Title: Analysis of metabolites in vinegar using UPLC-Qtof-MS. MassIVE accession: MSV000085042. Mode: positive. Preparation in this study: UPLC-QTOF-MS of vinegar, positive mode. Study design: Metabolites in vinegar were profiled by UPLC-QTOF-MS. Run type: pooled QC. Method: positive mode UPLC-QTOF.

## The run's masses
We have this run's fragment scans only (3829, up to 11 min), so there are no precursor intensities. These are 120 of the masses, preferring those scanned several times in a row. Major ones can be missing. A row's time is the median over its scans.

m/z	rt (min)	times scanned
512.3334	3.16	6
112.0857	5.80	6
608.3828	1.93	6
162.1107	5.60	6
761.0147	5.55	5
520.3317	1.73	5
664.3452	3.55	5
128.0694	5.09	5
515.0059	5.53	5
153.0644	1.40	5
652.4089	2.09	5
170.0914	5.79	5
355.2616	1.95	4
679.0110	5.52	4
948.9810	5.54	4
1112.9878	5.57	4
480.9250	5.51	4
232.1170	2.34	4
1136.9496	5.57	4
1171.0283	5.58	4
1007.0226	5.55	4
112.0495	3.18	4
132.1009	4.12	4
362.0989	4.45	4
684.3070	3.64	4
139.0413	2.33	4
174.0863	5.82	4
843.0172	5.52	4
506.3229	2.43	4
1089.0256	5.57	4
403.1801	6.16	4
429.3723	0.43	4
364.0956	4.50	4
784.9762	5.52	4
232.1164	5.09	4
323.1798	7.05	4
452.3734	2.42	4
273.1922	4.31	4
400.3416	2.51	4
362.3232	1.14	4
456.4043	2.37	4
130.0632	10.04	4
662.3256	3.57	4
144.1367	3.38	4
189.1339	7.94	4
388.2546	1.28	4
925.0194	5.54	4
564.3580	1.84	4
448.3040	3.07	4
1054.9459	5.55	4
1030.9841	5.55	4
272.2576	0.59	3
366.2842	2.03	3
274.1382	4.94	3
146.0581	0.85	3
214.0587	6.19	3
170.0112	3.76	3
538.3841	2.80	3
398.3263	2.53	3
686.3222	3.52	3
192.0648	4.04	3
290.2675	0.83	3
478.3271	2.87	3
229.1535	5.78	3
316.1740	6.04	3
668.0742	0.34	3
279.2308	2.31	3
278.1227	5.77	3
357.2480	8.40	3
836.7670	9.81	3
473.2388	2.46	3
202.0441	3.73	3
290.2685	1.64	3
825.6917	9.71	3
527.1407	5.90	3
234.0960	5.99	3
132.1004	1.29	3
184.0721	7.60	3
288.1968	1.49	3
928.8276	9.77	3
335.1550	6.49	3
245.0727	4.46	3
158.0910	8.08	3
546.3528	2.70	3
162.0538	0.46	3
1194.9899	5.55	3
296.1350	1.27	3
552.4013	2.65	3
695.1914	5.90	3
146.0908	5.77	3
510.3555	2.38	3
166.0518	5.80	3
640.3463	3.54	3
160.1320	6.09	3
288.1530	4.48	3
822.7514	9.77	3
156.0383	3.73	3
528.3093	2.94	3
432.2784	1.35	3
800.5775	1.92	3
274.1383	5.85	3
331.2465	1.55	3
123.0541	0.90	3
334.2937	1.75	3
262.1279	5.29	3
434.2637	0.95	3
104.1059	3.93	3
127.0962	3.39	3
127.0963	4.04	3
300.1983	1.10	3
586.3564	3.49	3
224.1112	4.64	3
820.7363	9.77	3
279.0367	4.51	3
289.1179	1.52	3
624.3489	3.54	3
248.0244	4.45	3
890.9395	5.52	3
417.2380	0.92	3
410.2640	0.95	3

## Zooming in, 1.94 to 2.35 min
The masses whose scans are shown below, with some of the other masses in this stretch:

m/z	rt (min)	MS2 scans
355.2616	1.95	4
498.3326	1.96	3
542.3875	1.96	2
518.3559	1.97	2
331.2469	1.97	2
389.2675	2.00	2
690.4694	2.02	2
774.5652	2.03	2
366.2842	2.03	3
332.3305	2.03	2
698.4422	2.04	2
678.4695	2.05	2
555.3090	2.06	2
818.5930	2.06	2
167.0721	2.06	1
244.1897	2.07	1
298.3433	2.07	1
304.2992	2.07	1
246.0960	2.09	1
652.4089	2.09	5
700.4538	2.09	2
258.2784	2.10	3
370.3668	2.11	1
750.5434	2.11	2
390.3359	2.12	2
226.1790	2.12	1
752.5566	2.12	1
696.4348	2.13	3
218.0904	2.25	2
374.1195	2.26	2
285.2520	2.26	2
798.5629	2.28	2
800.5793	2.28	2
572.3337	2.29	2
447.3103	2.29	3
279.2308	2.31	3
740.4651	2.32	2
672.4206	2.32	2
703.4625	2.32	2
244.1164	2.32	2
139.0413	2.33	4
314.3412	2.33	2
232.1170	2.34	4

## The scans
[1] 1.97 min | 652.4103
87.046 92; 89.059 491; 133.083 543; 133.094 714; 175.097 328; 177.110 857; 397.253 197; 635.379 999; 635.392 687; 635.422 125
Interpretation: Likely HO-PEG14-OH, OCCOCCOCCOCCOCCOCCOCCOCCOCCOCCOCCOCCOCCOCCO (C28H58O15, [M+NH4]+). Likely class: Organooxygen compounds.
Possible structures for C28H58O15 [M+NH4]+ (probability): 80% HO-PEG14-OH, OCCOCCOCCOCCOCCOCCOCCOCCOCCOCCOCCOCCOCCOCCO | 20% other
Peak formulas, by exact mass: 89.059 C4H9O2+ (piece *CCOCCO) | 133.083 C6H13O3+ (piece *CCOCCOCCO) | 175.097 C8H15O4+ | 177.110 C8H17O4+ (piece *CCOCCOCCOCCO) | 635.379 C28H59O15+ (loss of NH3)

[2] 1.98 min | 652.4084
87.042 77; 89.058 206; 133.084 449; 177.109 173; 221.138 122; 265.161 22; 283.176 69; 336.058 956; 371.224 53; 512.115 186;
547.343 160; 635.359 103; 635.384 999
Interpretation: Likely HO-PEG14-OH, OCCOCCOCCOCCOCCOCCOCCOCCOCCOCCOCCOCCOCCOCCO (C28H58O15, [M+NH4]+).
Possible structures for C28H58O15 [M+NH4]+ (probability): 76% HO-PEG14-OH, OCCOCCOCCOCCOCCOCCOCCOCCOCCOCCOCCOCCOCCOCCO | 24% other
Peak formulas, by exact mass: 89.058 C4H9O2+ (piece *CCOCCO) | 133.084 C6H13O3+ (piece *CCOCCOCCO) | 177.109 C8H17O4+ (piece *CCOCCOCCOCCO) | 221.138 C10H21O5+ (piece *CCOCCOCCOCCOCCO) | 283.176 C12H27O7+ (piece *OCCOCCOCCOCCOCCOCCO) | 371.224 C16H35O9+ (piece *OCCOCCOCCOCCOCCOCCOCCOCCO) | 635.384 C28H59O15+ (loss of NH3)

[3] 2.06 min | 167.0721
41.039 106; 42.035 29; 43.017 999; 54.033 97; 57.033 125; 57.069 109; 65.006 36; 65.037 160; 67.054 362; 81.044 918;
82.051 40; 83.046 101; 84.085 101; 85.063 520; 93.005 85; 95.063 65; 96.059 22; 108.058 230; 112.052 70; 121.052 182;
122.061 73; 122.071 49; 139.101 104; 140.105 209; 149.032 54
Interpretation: Fragments with one fitting formula: 57.069 C4H9+, 41.039 C3H5+.

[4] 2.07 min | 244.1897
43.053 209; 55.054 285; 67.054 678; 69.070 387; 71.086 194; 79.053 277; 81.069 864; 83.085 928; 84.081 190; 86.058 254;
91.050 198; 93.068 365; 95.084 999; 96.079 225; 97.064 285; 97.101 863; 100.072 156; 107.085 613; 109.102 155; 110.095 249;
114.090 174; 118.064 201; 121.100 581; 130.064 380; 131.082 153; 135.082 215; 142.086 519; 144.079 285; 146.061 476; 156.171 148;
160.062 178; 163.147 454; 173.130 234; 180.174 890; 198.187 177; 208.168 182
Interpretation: Level 3: related to the [M+H]+ ion of Brassylic acid, O=C(O)CCCCCCCCCCCC(=O)O, with +HN -O (-0.9840 Da). (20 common, 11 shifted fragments) So [M+H]+ of C13H25NO3. The formula is firmer than the structure.
Peak formulas, by exact mass: 55.054 C4H7+ (loss of C9H19NO3) | 67.054 C5H7+ (loss of C8H19NO3) | 69.070 C5H9+ (loss of C8H17NO3) | 71.086 C5H11+ (loss of C8H15NO3) | 79.053 C6H7+ | 81.069 C6H9+ (loss of C7H17NO3) | 83.085 C6H11+ (loss of C7H15NO3) | 84.081 C5H10N+ (loss of C8H16O3) | 93.068 C7H9+ | 95.084 C7H11+ (loss of C6H15NO3) | 96.079 C6H10N+ (loss of C7H16O3) | 97.064 C6H9O+ (loss of C7H17NO2) | 97.101 C7H13+ (loss of C6H13NO3) | 107.085 C8H11+ | 109.102 C8H13+ (loss of C5H13NO3) | 110.095 C7H12N+ (loss of C6H14O3) | 114.090 C6H12NO+ (loss of C7H14O2) | 121.100 C9H13+ | 163.147 C12H19+ | 173.130 C13H17+ | 180.174 C12H22N+ (loss of CH2O2 + H2O) | 198.187 C12H24NO+ (loss of CH2O2) | 208.168 C13H22NO+ (loss of 2 H2O)

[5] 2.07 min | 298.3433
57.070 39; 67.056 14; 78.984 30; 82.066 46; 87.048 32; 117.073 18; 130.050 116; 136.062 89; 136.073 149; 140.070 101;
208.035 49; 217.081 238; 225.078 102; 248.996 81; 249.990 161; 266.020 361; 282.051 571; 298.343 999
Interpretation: Fragments with one fitting formula: 82.066 C5H8N+, 57.070 C4H9+.

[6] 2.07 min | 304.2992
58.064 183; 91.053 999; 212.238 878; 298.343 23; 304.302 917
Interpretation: Benzododecinium, CCCCCCCCCCCC[N+](C)(C)Cc1ccccc1 or a close isomer (C21H38N, [M]+).
Peak formulas, by exact mass: 58.064 C3H8N+ | 91.053 C7H7+ | 212.238 C14H30N+ (loss of C7H8) | 304.302 precursor

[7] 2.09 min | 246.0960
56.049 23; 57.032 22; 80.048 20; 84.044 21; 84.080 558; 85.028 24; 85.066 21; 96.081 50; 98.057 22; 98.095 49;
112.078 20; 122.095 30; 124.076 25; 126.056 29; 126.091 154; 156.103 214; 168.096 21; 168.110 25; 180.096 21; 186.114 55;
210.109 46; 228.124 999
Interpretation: Tentative composition C10H17N2O3S+. The selected precursor is its M+1 isotope peak.

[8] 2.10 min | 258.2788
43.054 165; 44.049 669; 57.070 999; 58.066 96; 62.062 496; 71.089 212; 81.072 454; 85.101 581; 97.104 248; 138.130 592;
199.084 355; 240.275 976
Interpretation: Fragments with one fitting formula: 85.101 C6H13+, 62.062 C2H8NO+, 58.066 C3H8N+, 57.070 C4H9+, 44.049 C2H6N+, 43.054 C3H7+.

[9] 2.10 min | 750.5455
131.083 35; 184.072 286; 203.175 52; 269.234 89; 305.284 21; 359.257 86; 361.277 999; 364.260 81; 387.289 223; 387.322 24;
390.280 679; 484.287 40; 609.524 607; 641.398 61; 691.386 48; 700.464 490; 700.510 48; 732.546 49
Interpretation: Composition C43H77NO7P+; not identified further.
Peak formulas, by exact mass: 184.072 C5H15NO4P+ | 359.257 C23H35O3+ | 387.289 C25H39O3+ | 609.524 C41H69O3+ (loss of C2H8NO4P)

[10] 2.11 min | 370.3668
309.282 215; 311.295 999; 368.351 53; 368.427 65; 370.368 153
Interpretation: Tentative composition C23H48NO2+.
Peak formulas, by exact mass: 311.295 C20H39O2+ (loss of C3H9N) | 370.368 precursor

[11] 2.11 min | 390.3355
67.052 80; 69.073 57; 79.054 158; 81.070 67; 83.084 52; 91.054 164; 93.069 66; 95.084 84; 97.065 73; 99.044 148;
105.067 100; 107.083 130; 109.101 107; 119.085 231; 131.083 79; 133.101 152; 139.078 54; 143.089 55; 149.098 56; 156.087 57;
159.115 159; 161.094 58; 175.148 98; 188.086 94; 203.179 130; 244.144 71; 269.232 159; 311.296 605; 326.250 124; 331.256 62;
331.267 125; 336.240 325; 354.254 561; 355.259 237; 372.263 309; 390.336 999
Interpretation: Fragments with one fitting formula: 109.101 C8H13+, 83.084 C6H11+.

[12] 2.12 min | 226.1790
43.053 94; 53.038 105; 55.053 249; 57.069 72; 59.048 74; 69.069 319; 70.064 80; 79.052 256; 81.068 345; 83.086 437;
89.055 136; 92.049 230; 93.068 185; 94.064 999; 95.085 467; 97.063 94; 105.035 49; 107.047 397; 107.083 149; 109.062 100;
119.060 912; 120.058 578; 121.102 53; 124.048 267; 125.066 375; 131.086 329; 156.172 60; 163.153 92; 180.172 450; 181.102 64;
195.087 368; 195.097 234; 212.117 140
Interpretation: Tentative composition C13H24NO2+.
Peak formulas, by exact mass: 43.053 C3H7+ (loss of C10H17NO2) | 53.038 C4H5+ (loss of C9H19NO2) | 55.053 C4H7+ (loss of C9H17NO2) | 57.069 C4H9+ (loss of C9H15NO2) | 59.048 C3H7O+ (loss of C10H17NO) | 69.069 C5H9+ (loss of C8H15NO2) | 70.064 C4H8N+ (loss of C9H16O2) | 79.052 C6H7+ (loss of C7H17NO2) | 81.068 C6H9+ (loss of C7H15NO2) | 83.086 C6H11+ (loss of C7H13NO2) | 92.049 C6H6N+ | 93.068 C7H9+ (loss of C6H15NO2) | 94.064 C6H8N+ (loss of C7H16O2) | 95.085 C7H11+ (loss of C6H13NO2) | 97.063 C6H9O+ (loss of C7H15NO) | 105.035 C7H5O+ | 107.047 C7H7O+ | 121.102 C9H13+ (loss of C4H11NO2) | 131.086 C10H11+ | 180.172 C12H22N+ (loss of CH2O2)

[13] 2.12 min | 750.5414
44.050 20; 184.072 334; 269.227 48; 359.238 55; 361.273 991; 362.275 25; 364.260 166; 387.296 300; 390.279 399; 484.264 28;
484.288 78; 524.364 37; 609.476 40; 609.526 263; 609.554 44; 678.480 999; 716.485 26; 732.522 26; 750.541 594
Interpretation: Composition C43H77NO7P+; not identified further. Likely class: Glycerophospholipids.
Peak formulas, by exact mass: 184.072 C5H15NO4P+ | 269.227 C20H29+ | 361.273 C23H37O3+ | 609.526 C41H69O3+ (loss of C2H8NO4P) | 678.480 C39H69NO6P+ (loss of C4H8O) | 750.541 precursor

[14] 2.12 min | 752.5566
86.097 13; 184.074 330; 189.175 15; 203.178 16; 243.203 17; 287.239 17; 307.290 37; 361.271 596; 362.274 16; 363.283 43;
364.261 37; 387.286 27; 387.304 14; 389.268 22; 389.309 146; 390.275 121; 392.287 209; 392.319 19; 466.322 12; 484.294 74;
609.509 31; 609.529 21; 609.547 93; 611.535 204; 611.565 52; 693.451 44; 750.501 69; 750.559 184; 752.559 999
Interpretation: Tentative composition C43H79NO7P+. Likely class: Glycerophospholipids.
Peak formulas, by exact mass: 361.271 C23H37O3+ | 387.286 C25H39O3+ | 392.287 C20H43NO4P+ | 611.535 C41H71O3+ (loss of C2H8NO4P) | 752.559 precursor

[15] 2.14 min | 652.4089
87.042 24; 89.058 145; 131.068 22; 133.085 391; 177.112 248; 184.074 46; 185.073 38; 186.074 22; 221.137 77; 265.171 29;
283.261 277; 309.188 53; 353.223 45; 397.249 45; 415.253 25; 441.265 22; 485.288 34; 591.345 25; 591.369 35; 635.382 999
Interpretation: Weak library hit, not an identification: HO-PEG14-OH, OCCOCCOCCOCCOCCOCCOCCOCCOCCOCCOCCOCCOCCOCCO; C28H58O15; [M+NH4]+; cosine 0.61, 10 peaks. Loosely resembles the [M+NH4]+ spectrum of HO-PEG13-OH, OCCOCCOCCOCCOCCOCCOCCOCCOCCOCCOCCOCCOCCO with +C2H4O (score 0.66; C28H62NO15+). Ranked ion formulas (unconfirmed): C34H58N3O9+ 0.15. Losses from the precursor: NH3 to 635.382. Fragments with one fitting formula: 89.058 C4H9O2+.

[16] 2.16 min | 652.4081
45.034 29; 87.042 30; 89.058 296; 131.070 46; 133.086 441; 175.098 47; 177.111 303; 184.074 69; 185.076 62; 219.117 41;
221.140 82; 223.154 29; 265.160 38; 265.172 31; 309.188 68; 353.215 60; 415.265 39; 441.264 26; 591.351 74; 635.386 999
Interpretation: Likely HO-PEG14-OH, OCCOCCOCCOCCOCCOCCOCCOCCOCCOCCOCCOCCOCCOCCO (C28H58O15, [M+NH4]+). Likely class: Organooxygen compounds.
Possible structures for C28H58O15 [M+NH4]+ (probability): 83% HO-PEG14-OH, OCCOCCOCCOCCOCCOCCOCCOCCOCCOCCOCCOCCOCCOCCO | 17% other
Peak formulas, by exact mass: 89.058 C4H9O2+ (piece *CCOCCO) | 131.070 C6H11O3+ | 133.086 C6H13O3+ (piece *CCOCCOCCO) | 177.111 C8H17O4+ (piece *CCOCCOCCOCCO) | 219.117 C17H15+ | 309.188 C14H29O7+ (piece *CCOCCOCCOCCOCCOCCOCCO) | 353.215 C16H33O8+ (piece *CCOCCOCCOCCOCCOCCOCCOCCO) | 591.351 C26H55O14+ (piece *OCCOCCOCCOCCOCCOCCOCCOCCOCCOCCOCCOCCOCCO) | 635.386 C28H59O15+ (loss of NH3)

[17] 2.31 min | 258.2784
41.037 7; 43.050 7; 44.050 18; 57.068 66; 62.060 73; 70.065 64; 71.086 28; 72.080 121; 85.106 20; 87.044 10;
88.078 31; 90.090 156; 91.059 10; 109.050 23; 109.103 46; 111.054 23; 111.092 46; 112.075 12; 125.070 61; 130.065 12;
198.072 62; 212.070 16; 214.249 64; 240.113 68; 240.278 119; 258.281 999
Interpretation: C16H36NO+; most likely C16H35NO as [M+H]+. No structure assigned.

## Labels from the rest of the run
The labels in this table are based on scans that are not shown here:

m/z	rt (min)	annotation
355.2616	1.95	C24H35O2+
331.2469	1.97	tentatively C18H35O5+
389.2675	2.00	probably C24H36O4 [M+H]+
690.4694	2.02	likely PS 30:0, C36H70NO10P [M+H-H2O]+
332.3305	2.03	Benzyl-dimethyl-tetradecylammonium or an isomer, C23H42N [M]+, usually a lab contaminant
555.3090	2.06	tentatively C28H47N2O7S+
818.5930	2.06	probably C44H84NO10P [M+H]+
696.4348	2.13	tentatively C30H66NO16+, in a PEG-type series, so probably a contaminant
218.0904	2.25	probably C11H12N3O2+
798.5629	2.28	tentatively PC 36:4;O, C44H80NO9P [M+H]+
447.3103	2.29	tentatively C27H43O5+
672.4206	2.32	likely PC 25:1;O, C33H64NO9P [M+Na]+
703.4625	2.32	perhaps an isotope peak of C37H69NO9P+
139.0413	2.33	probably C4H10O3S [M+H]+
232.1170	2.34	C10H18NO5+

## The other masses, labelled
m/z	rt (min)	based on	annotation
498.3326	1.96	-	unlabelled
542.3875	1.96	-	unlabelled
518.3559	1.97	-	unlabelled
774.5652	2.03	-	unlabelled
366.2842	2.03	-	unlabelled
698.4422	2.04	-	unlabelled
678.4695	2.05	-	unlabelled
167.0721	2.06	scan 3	unlabelled
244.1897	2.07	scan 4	probably C13H25NO3 [M+H]+
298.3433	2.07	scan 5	unlabelled
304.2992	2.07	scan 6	Benzododecinium or an isomer, C21H38N [M]+, usually a lab contaminant
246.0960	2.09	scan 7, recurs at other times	perhaps an isotope peak of C10H17N2O3S+ (perhaps background, or a peak's tail)
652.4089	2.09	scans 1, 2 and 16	likely HO-PEG14-OH, C28H58O15 [M+NH4]+, usually a lab contaminant
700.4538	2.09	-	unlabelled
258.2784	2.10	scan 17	probably C16H35NO [M+H]+
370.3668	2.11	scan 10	tentatively C23H48NO2+
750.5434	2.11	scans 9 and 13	C43H77NO7P+
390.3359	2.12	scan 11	unlabelled
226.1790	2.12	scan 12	tentatively C13H24NO2+
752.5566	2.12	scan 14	tentatively C43H79NO7P+
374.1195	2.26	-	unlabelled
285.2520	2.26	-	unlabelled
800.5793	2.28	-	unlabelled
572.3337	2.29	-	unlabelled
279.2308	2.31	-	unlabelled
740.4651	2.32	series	likely an ethoxylated polymer, in a series with steps of C2H4O
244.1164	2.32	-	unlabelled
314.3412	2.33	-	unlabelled